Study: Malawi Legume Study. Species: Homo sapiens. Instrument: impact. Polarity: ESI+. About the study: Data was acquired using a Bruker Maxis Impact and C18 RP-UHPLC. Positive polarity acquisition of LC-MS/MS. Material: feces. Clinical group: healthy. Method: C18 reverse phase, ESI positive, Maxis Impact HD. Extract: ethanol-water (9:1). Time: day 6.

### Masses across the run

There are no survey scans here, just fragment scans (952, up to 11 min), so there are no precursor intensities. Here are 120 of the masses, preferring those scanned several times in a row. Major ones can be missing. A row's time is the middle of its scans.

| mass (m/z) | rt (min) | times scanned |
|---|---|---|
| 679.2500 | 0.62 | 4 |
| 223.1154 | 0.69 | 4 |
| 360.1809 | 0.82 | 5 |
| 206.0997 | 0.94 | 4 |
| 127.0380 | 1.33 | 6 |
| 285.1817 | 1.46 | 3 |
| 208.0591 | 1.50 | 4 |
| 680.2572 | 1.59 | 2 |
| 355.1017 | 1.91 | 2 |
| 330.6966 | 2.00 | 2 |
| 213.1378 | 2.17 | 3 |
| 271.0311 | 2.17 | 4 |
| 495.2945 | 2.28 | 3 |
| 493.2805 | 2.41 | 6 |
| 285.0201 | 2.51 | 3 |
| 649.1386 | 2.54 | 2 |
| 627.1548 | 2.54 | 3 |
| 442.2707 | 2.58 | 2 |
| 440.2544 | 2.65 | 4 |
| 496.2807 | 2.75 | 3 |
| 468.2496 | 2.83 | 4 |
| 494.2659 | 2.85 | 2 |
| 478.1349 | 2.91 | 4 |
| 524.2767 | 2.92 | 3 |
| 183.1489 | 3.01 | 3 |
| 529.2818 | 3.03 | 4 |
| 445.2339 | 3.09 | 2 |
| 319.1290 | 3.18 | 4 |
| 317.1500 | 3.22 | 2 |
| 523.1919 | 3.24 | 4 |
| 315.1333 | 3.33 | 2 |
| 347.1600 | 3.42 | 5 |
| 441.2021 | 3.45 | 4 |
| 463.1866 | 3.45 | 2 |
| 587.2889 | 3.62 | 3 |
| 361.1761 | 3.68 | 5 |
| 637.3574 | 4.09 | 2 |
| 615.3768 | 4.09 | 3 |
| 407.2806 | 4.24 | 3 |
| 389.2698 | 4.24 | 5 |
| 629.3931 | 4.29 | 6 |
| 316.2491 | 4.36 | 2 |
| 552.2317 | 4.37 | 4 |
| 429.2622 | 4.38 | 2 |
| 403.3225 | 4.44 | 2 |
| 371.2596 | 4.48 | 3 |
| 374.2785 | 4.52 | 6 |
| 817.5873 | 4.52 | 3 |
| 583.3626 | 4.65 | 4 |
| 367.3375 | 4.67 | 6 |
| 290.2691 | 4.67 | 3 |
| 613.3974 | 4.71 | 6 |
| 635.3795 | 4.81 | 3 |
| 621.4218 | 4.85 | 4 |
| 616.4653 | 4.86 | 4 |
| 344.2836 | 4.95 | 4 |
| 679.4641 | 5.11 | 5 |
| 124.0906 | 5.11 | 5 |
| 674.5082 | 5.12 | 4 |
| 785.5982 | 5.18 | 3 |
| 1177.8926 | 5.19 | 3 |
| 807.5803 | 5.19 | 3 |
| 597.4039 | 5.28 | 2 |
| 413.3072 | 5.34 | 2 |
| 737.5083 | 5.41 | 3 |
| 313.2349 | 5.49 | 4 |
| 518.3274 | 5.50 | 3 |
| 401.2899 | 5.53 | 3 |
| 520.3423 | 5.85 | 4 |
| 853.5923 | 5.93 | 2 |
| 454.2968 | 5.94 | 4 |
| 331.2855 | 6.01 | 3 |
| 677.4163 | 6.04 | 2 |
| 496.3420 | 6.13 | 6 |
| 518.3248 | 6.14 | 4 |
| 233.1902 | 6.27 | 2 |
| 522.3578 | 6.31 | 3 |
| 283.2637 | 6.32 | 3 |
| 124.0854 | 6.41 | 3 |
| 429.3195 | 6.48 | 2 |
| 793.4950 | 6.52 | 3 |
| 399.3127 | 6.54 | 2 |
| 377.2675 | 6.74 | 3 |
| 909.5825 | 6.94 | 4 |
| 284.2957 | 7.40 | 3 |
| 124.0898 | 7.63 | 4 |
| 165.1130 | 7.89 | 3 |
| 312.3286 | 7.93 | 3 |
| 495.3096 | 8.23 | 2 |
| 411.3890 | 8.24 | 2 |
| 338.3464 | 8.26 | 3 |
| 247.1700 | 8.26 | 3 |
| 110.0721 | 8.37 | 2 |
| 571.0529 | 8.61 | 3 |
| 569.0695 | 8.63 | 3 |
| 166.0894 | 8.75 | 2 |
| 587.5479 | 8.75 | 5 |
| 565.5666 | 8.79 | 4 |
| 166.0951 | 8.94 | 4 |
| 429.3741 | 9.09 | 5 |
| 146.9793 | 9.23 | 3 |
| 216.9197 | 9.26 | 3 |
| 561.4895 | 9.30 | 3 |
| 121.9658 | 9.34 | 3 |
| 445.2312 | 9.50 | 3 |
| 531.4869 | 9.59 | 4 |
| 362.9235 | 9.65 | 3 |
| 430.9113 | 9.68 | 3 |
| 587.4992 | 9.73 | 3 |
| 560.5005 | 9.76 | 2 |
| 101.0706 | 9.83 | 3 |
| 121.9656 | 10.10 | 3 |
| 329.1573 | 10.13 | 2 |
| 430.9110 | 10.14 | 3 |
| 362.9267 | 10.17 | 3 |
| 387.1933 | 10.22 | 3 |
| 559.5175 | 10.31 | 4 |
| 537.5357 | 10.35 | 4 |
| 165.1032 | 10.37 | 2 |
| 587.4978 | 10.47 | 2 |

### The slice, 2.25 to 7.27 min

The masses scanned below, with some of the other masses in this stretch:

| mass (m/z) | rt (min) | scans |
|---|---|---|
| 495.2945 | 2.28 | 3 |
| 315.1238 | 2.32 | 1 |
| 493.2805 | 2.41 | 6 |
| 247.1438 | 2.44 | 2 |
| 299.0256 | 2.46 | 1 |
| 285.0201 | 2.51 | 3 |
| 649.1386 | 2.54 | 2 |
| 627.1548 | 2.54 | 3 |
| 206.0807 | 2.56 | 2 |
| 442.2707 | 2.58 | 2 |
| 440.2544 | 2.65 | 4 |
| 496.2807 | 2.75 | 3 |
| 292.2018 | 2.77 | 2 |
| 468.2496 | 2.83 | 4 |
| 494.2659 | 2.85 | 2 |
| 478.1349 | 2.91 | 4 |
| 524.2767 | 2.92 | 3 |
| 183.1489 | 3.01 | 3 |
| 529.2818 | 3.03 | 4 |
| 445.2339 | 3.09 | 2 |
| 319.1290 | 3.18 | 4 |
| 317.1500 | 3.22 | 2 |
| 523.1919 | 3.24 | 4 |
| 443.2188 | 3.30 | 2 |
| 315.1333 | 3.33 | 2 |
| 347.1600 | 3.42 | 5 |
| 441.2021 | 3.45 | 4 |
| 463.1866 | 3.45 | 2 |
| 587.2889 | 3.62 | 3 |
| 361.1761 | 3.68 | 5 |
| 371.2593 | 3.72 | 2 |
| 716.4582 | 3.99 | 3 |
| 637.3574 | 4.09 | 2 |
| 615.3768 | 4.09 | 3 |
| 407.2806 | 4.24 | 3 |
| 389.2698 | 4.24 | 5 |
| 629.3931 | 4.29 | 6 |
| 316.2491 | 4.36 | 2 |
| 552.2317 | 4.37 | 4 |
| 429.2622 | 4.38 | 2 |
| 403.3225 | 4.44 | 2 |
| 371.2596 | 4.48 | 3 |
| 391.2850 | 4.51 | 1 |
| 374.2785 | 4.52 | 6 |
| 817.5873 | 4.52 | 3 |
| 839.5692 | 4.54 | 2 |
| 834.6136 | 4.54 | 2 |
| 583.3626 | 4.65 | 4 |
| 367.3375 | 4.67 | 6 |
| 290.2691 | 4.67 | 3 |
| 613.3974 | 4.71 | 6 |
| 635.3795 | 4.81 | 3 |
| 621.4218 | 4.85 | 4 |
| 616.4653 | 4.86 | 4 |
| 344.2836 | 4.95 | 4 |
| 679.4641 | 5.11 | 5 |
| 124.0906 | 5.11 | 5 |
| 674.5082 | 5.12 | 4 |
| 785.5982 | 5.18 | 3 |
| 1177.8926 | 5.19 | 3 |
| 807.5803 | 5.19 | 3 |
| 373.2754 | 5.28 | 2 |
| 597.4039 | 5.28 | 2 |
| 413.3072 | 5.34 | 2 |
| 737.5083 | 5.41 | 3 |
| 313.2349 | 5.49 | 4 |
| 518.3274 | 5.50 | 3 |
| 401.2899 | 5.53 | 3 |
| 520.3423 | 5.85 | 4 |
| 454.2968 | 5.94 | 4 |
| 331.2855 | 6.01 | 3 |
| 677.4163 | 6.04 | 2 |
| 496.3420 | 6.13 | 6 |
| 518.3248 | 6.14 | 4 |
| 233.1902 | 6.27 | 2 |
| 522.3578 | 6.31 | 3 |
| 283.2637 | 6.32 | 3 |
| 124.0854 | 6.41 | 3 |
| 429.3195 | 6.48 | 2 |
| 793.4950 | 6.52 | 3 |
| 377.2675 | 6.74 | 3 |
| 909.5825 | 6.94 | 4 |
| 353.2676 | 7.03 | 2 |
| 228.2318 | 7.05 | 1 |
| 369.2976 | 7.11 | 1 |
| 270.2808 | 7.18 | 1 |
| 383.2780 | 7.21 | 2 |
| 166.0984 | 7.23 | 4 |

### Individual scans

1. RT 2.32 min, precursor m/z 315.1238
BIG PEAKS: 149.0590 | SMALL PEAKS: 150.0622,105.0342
Likely Diethylene glycol dibenzoate, O=C(OCCOCCOC(=O)c1ccccc1)c1ccccc1 (C18H18O5, [M+H]+). (p = 0.84).
Chance of each structure for C18H18O5 [M+H]+: Diethylene glycol dibenzoate, O=C(OCCOCCOC(=O)c1ccccc1)c1ccccc1: 84%; none of these: 16%
Peak formulas, by exact mass: 149.0590 C9H9O2+ (piece *CCOC(=O)c1ccccc1); 105.0342 C7H5O+ benzoyl

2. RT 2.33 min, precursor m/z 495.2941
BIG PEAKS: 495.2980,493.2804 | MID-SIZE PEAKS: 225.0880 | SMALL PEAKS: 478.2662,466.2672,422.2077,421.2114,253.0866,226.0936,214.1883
Tentative composition C28H39N4O4+. This scan alone may not settle the call.

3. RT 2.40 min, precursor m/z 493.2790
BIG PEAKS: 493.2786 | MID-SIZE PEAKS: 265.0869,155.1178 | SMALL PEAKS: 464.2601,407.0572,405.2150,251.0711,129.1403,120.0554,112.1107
Tentative composition C28H37N4O4+. This scan alone may not settle the call. (p = 0.59).
Chance of each structure for C28H36N4O4 [M+H]+: O=C1C2c3cc(ccc3OC2c2ccc(O)cc2)C2CC(O)=NCCCN1CCCCNCCCN2: 23%; O=C1CC2NCCCNCCCCN(CCCN1)C(=O)C1c3c(cccc32)OC1c1ccc(O)cc1: 7%; O=C1CC2NCCCNCCCCN(CCCN1)C(=O)C=Cc1ccc(O)c(c1)Oc1ccc2cc1: 3%; none of these: 67%
Peak formulas, by exact mass: 493.2786 C28H37N4O4+ (precursor); 405.2150 C25H29N2O3+ (loss of C3H8N2O); 265.0869 C17H13O3+; 251.0711 C16H11O3+; 155.1178 C8H15N2O+; 120.0554 C6H6N3+

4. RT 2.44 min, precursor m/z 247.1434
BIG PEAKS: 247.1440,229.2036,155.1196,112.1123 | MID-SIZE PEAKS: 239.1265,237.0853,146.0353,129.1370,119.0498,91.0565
Tentative composition C14H19N2O2+. This scan alone may not settle the call. Much of the strong signal is not assigned to this ion.

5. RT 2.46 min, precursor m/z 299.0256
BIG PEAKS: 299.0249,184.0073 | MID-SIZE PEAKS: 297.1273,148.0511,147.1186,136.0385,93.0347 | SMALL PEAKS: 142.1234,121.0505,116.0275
Tentative composition C10H11N4O3S2+. (p = 0.56).
Peak formulas, by exact mass: 299.0249 C10H11N4O3S2+ (precursor); 184.0073 C7H6NO3S+; 148.0511 C7H6N3O+; 136.0385 C7H6NO2+; 121.0505 C5H5N4+; 116.0275 C3H6N3S+; 93.0347 C6H5O+

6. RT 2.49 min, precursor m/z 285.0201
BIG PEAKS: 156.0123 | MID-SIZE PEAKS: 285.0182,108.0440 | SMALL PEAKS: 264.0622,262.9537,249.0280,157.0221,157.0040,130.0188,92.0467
[M+H]+ of C10H9ClN4O2S; best candidate, uncertain: Sulfachloropyridazine, Nc1ccc(S(=O)(=O)Nc2ccc(Cl)nn2)cc1. (p = 0.56).
Chance of each structure for C10H9ClN4O2S [M+H]+: Sulfachloropyridazine, Nc1ccc(S(=O)(=O)Nc2ccc(Cl)nn2)cc1: 56%; Sulfaclozine, Nc1ccc(S(=O)(=O)Nc2cncc(Cl)n2)cc1: 37%; sulfachlorpyrazine, Nc1ccc(S(=O)(=O)Nc2cnc(Cl)cn2)cc1: 3%; none of these: 4%
Peak formulas, by exact mass: 285.0182 C10H10ClN4O2S+ (precursor); 156.0123 C6H6NO2S+; 108.0440 C6H6NO+

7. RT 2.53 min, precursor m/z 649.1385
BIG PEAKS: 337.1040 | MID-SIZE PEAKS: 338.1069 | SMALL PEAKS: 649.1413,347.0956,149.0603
Tentative composition C27H30NaO17+. This scan alone may not settle the call. (p = 0.83)

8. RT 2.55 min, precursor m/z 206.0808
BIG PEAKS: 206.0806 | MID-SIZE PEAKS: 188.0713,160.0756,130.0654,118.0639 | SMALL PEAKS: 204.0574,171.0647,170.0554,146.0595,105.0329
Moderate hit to Indolelactic acid, O=C(O)C(O)Cc1c[nH]c2ccccc12; C11H11NO3 as [M+H]+. The formula is firmer than the structure.
Peak formulas, by exact mass: 206.0806 C11H12NO3+ (precursor); 188.0713 C11H10NO2+ (loss of H2O); 160.0756 C10H10NO+ (loss of CH2O2); 146.0595 C9H8NO+ (loss of C2H4O2); 130.0654 C9H8N+ (loss of C2H4O3); 118.0639 C8H8N+ (loss of C3H4O3)

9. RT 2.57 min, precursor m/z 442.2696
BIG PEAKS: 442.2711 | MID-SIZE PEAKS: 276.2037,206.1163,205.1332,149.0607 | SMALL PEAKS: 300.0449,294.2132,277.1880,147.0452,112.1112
Tentative composition C25H36N3O4+. This scan alone may not settle the call.

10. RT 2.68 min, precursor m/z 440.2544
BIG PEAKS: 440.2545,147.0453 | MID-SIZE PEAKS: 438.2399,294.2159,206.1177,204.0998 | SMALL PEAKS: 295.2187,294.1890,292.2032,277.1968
Likely formula C25H33N3O4 ([M+H]+, ion C25H34N3O4+). (p = 0.97).
Chance of each structure for C25H33N3O4 [M+H]+: O=C(C=Cc1ccc(O)cc1)NCCCCNCCCNC(=O)CCc1ccc(O)cc1 (in silico): 20%; none of these: 80%
Peak formulas, by exact mass: 440.2545 C25H34N3O4+ (precursor); 294.2159 C16H28N3O2+; 292.2032 C16H26N3O2+; 277.1968 C21H25+; 206.1177 C12H16NO2+; 147.0453 C9H7O2+

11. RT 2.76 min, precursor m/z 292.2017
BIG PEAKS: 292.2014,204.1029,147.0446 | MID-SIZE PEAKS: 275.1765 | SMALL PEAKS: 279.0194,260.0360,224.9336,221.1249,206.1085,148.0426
Likely formula C16H25N3O2 ([M+H]+, ion C16H26N3O2+). (p = 0.92).
Chance of each structure for C16H25N3O2 [M+H]+: NCCCCNCCCNC(=O)C=Cc1ccc(O)cc1 (in silico): 19%; p-Coumaroyl spermidine, NCCCNCCCCNC(=O)C=Cc1ccc(O)cc1: 11%; none of these: 70%
Peak formulas, by exact mass: 292.2014 C16H26N3O2+ (precursor); 275.1765 C16H23N2O2+ (loss of NH3); 204.1029 C12H14NO2+ (loss of C4H12N2); 147.0446 C9H7O2+

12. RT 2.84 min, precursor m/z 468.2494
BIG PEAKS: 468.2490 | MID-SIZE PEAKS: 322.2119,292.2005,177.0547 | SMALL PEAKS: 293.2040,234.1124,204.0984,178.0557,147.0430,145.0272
The ion is C26H34N3O5+. (p = 1.00).
Peak formulas, by exact mass: 468.2490 C26H34N3O5+ (precursor); 322.2119 C17H28N3O3+; 292.2005 C16H26N3O2+; 234.1124 C13H16NO3+; 204.0984 C7H14N3O4+; 177.0547 C10H9O3+

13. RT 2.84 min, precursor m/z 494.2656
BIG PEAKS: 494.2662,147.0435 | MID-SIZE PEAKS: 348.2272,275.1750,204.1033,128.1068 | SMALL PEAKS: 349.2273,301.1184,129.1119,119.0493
Likely formula C28H35N3O5 ([M+H]+, ion C28H36N3O5+). (p = 0.95).
Peak formulas, by exact mass: 494.2662 C28H36N3O5+ (precursor); 349.2273 C23H29N2O+; 348.2272 C19H30N3O3+; 301.1184 C16H17N2O4+; 275.1750 C16H23N2O2+; 204.1033 C12H14NO2+; 147.0435 C9H7O2+; 128.1068 C7H14NO+; 119.0493 C8H7O+

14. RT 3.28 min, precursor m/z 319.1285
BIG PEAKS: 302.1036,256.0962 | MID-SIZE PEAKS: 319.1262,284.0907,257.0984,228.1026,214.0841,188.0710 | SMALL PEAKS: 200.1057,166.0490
The ion is C16H19N2O5+. (p = 0.98).
Peak formulas, by exact mass: 319.1262 C16H19N2O5+ (precursor); 302.1036 C16H16NO5+ (loss of NH3); 284.0907 C16H14NO4+ (loss of H2O + NH3); 256.0962 C15H14NO3+ (loss of CH5NO2); 228.1026 C14H14NO2+ (loss of C2H5NO3); 200.1057 C13H14NO+; 188.0710 C11H10NO2+; 166.0490 C8H8NO3+

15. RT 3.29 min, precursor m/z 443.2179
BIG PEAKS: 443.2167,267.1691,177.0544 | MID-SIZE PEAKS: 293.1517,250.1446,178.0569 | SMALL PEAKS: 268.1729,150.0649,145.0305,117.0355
The ion is C24H31N2O6+. (p = 0.95).
Peak formulas, by exact mass: 443.2167 C24H31N2O6+ (precursor); 267.1691 C14H23N2O3+; 250.1446 C14H20NO3+; 177.0544 C10H9O3+

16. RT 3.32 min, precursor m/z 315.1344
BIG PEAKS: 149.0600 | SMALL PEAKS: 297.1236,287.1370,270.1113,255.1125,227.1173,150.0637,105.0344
Likely formula C17H18N2O4 ([M+H]+, ion C17H19N2O4+). (p = 0.77).
Peak formulas, by exact mass: 287.1370 C16H19N2O3+ (loss of CO); 149.0600 C9H9O2+; 105.0344 C7H5O+

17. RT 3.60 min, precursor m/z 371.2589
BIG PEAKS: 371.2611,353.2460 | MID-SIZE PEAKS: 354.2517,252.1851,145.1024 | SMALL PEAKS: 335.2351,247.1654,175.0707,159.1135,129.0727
The ion is C24H35O3+. (p = 0.94).
Peak formulas, by exact mass: 371.2611 C24H35O3+ (precursor); 353.2460 C24H33O2+ (loss of H2O); 335.2351 C24H31O+ (loss of 2 H2O); 145.1024 C11H13+

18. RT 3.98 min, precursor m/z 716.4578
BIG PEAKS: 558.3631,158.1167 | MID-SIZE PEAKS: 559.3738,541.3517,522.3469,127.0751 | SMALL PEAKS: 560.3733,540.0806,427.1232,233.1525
The ion is C37H66NO12+. (p = 0.91).
Chance of each structure for C37H65NO12 [M+H]+: Anhydroerythromycin A, CCC1OC(=O)C(C)C(OC2CC(C)(OC)C(O)C(C)O2)C(C)C(OC2OC(C)CC(N(C)C)C2O)C2(C)CC(C)C3(O2)OC1(C)C(O)C3C: 7%; Pseudoerythromycin A enol ether, CCC(O)C(C)(O)C1OC(=O)C(C)C(OC2CC(C)(OC)C(O)C(C)O2)C(C)C(OC2OC(C)CC(N(C)C)C2O)C2(C)CC(C)=C(O2)C1C: 3%; none of these: 90%
Peak formulas, by exact mass: 558.3631 C29H52NO9+; 522.3469 C29H48NO7+; 233.1525 C15H21O2+; 158.1167 C8H16NO2+; 127.0751 C7H11O2+

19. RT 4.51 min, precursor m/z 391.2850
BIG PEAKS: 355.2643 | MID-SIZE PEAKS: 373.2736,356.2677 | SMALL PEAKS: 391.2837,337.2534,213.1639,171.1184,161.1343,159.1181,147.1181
The ion is C24H39O4+. (p = 1.00).
Peak formulas, by exact mass: 391.2837 C24H39O4+ (precursor); 373.2736 C24H37O3+ (loss of H2O); 355.2643 C24H35O2+ (loss of 2 H2O); 337.2534 C24H33O+ (loss of 3 H2O); 213.1639 C16H21+; 159.1181 C12H15+; 147.1181 C11H15+

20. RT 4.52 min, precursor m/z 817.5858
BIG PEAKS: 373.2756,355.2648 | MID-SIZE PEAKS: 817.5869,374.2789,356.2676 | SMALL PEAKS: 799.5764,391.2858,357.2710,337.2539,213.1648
The ion is C48H81O10+. (p = 1.00).
Peak formulas, by exact mass: 817.5869 C48H81O10+ (precursor); 799.5764 C48H79O9+ (loss of H2O); 391.2858 C24H39O4+; 373.2756 C24H37O3+; 355.2648 C24H35O2+; 337.2539 C24H33O+; 213.1648 C16H21+

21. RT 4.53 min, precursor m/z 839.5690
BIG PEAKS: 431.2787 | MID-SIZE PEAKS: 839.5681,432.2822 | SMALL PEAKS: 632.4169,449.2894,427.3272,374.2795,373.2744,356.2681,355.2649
The ion is C48H80NaO10+. (p = 1.00).
Peak formulas, by exact mass: 839.5681 C48H80NaO10+ (precursor); 355.2649 C24H35O2+

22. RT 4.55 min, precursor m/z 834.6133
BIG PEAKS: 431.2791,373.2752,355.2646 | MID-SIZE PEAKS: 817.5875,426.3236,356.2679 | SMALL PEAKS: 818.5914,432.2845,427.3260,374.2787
The ion is C48H84NO10+. (p = 0.97). Class: Steroids and steroid derivatives.
Peak formulas, by exact mass: 817.5875 C48H81O10+ (loss of NH3); 431.2791 C26H39O5+; 426.3236 C24H44NO5+; 373.2752 C24H37O3+; 355.2646 C24H35O2+

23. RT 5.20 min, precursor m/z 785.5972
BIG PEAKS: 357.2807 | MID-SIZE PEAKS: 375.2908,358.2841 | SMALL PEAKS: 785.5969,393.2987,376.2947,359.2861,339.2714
The ion is C48H81O8+. (p = 1.00).
Peak formulas, by exact mass: 785.5969 C48H81O8+ (precursor); 375.2908 C24H39O3+; 357.2807 C24H37O2+

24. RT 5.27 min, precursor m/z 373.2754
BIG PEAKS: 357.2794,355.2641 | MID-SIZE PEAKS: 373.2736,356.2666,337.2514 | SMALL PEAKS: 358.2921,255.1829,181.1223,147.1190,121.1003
The ion is C24H37O3+. (p = 0.92).
Peak formulas, by exact mass: 373.2736 C24H37O3+ (precursor); 355.2641 C24H35O2+ (loss of H2O); 337.2514 C24H33O+ (loss of 2 H2O); 181.1223 C11H17O2+; 121.1003 C9H13+

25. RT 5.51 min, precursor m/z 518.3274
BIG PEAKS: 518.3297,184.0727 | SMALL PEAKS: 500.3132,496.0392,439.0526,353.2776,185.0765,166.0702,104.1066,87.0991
Level 3: LPC 18:3 | C26H48NO7P | [M+H]+.
Peak formulas, by exact mass: 518.3297 C26H49NO7P+ (precursor); 500.3132 C26H47NO6P+ (loss of H2O); 184.0727 C5H15NO4P+; 104.1066 C5H14NO+

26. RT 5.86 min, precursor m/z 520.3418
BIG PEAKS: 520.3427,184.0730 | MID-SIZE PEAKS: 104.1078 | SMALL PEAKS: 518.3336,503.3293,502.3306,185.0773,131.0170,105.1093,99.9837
LPC 18:2, C26H50NO7P, [M+H]+; lysophosphatidylcholine by its class-specific fragments. Double-bond position and branching are not determined.
Peak formulas, by exact mass: 520.3427 C26H51NO7P+ (precursor); 502.3306 C26H49NO6P+ (loss of H2O); 184.0730 C5H15NO4P+; 104.1078 C5H14NO+

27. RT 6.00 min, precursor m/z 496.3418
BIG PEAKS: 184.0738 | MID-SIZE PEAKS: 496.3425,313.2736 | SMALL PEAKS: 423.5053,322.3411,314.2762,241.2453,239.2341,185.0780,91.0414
The ion is C24H51NO7P+. (p = 0.95). Class: Glycerophospholipids.
Peak formulas, by exact mass: 496.3425 C24H51NO7P+ (precursor); 313.2736 C19H37O3+; 184.0738 C5H15NO4P+

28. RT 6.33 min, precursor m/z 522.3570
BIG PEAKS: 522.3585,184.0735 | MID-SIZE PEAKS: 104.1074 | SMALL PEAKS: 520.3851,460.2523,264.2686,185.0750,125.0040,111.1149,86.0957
Lipid: LPC 18:1 (C26H52NO7P, [M+H]+).
Peak formulas, by exact mass: 522.3585 C26H53NO7P+ (precursor); 264.2686 C18H34N+; 184.0735 C5H15NO4P+; 104.1074 C5H14NO+; 86.0957 C5H12N+

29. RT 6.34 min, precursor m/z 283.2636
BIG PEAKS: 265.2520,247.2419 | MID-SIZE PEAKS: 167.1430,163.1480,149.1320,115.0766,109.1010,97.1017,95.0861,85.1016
The ion is C18H35O2+. (p = 1.00).
Peak formulas, by exact mass: 265.2520 C18H33O+ (loss of H2O); 247.2419 C18H31+ (loss of 2 H2O); 167.1430 C11H19O+; 149.1320 C11H17+; 115.0766 C6H11O2+; 109.1010 C8H13+; 97.1017 C7H13+; 95.0861 C7H11+; 85.1016 C6H13+

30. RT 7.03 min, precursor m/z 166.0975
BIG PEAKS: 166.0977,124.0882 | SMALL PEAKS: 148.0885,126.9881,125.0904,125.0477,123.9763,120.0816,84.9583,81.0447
Tentative composition C8H12N3O+. This scan alone may not settle the call.

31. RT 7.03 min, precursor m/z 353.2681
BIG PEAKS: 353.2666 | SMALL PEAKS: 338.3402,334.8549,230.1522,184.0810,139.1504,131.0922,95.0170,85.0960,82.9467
Tentative composition C21H37O4+. This scan alone may not settle the call.

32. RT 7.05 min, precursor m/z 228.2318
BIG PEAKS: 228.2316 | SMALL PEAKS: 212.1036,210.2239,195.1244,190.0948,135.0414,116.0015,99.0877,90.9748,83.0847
Tentative composition C14H30NO+. This scan alone may not settle the call.

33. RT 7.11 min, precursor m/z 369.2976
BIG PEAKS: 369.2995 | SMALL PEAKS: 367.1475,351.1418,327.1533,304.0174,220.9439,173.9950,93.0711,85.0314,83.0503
Tentative composition C22H41O4+. This scan alone may not settle the call.

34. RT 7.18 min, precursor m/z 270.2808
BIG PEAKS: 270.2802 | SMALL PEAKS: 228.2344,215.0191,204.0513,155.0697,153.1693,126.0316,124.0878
Tentative composition C17H36NO+. This scan alone may not settle the call.

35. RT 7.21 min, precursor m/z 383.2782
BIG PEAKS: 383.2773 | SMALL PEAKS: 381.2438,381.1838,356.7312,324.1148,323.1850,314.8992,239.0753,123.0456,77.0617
Tentative composition C22H39O5+. This scan alone may not settle the call.

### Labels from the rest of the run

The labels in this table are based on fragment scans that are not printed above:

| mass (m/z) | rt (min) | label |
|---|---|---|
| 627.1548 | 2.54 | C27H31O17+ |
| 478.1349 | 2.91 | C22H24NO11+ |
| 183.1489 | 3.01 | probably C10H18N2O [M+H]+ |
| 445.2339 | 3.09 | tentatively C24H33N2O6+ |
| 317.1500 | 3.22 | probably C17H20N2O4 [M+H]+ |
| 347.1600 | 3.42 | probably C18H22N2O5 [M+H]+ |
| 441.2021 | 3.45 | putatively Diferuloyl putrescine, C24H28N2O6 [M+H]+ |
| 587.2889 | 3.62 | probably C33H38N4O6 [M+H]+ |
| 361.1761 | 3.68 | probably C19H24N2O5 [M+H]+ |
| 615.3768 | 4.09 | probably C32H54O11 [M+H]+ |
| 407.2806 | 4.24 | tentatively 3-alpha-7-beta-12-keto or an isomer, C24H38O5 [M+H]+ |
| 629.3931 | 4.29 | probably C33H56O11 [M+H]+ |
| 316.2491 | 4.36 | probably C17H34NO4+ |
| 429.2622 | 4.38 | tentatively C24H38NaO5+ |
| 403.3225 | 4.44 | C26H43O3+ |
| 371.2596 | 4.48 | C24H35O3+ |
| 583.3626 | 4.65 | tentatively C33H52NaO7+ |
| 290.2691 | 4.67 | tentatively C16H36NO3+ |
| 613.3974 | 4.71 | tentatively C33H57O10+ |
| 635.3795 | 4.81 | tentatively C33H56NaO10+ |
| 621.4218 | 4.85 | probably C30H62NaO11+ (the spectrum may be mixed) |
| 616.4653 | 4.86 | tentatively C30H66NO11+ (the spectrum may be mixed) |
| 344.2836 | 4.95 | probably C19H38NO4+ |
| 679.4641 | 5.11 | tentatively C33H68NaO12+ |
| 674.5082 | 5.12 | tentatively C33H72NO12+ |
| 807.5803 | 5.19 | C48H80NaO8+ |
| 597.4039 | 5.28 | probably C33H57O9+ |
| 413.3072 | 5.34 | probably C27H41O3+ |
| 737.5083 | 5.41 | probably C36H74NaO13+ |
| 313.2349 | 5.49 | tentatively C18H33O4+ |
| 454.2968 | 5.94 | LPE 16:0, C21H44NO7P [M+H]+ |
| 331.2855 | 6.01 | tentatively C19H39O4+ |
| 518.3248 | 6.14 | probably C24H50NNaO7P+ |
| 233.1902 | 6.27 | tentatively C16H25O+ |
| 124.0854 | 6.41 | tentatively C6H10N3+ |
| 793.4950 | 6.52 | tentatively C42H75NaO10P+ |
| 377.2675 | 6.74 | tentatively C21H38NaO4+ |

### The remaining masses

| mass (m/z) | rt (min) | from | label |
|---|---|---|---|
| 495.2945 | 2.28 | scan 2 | tentatively C28H39N4O4+ |
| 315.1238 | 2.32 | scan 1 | likely Diethylene glycol dibenzoate, C18H18O5 [M+H]+, usually a lab contaminant |
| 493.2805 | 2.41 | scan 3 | tentatively C28H37N4O4+ |
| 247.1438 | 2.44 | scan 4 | tentatively C14H19N2O2+ (the spectrum may be mixed) |
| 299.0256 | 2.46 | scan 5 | tentatively C10H11N4O3S2+ |
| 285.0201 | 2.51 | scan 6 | tentatively Sulfachloropyridazine, C10H9ClN4O2S [M+H]+, often an added standard |
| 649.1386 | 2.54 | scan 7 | tentatively C27H30NaO17+ |
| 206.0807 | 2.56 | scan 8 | tentatively Indolelactic acid or an isomer, C11H11NO3 [M+H]+ |
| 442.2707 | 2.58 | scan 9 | tentatively C25H36N3O4+ |
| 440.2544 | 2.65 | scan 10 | probably C25H33N3O4 [M+H]+ |
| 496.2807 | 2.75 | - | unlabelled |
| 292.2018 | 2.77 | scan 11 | probably C16H25N3O2 [M+H]+ |
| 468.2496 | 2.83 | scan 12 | C26H34N3O5+ |
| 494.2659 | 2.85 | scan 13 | probably C28H35N3O5 [M+H]+ |
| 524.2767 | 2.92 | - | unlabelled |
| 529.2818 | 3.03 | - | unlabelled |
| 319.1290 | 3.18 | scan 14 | C16H19N2O5+ |
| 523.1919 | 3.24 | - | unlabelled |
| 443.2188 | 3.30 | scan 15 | C24H31N2O6+ |
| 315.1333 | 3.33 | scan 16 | probably C17H18N2O4 [M+H]+ |
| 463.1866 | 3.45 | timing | probably [M+Na]+ of the molecule that gives 441.2021 (putatively Diferuloyl putrescine) |
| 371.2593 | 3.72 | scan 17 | C24H35O3+ |
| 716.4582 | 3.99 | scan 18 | C37H66NO12+ |
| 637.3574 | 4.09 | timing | probably [M+Na]+ of the molecule that gives 615.3768 (C32H54O11) |
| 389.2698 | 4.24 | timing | probably [M+H-H2O]+ of the molecule that gives 407.2806 (tentatively 3-alpha-7-beta-12-keto or an isomer) |
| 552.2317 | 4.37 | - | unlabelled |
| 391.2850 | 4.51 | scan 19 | C24H39O4+ |
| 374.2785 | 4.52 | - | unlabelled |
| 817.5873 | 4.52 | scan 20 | C48H81O10+ |
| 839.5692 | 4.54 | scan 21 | C48H80NaO10+ |
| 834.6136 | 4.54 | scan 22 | C48H84NO10+ |
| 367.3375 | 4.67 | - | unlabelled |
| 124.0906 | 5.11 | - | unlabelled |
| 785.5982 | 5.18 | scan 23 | C48H81O8+ |
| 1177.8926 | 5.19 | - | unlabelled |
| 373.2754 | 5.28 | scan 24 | C24H37O3+ |
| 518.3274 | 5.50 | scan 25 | LPC 18:3, C26H48NO7P [M+H]+ |
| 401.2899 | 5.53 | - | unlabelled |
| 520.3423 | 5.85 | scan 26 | LPC 18:2, C26H50NO7P [M+H]+ |
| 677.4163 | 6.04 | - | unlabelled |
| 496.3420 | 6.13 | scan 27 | C24H51NO7P+ |
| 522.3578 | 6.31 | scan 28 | LPC 18:1, C26H52NO7P [M+H]+ |
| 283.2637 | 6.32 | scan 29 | C18H35O2+ |
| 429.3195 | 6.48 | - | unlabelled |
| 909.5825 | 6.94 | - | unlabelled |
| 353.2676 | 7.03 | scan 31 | tentatively C21H37O4+ |
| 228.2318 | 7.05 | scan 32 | tentatively C14H30NO+ |
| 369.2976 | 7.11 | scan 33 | tentatively C22H41O4+ |
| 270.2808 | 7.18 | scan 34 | tentatively C17H36NO+ |
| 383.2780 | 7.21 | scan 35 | tentatively C22H39O5+ |
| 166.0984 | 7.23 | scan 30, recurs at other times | tentatively C8H12N3O+ (perhaps background, or a peak's tail) |

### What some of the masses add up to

- At 3.45 min, 2 masses probably come from one molecule, putatively Diferuloyl putrescine (C24H28N2O6): 441.2021 [M+H]+ and 463.1866 [M+Na]+.
- At 4.09 min, 2 masses probably come from one molecule, C32H54O11: 615.3768 [M+H]+ and 637.3574 [M+Na]+.
- At 4.24 min, 2 masses probably come from one molecule, tentatively 3-alpha-7-beta-12-keto or an isomer (C24H38O5): 407.2806 [M+H]+ and 389.2698 [M+H-H2O]+.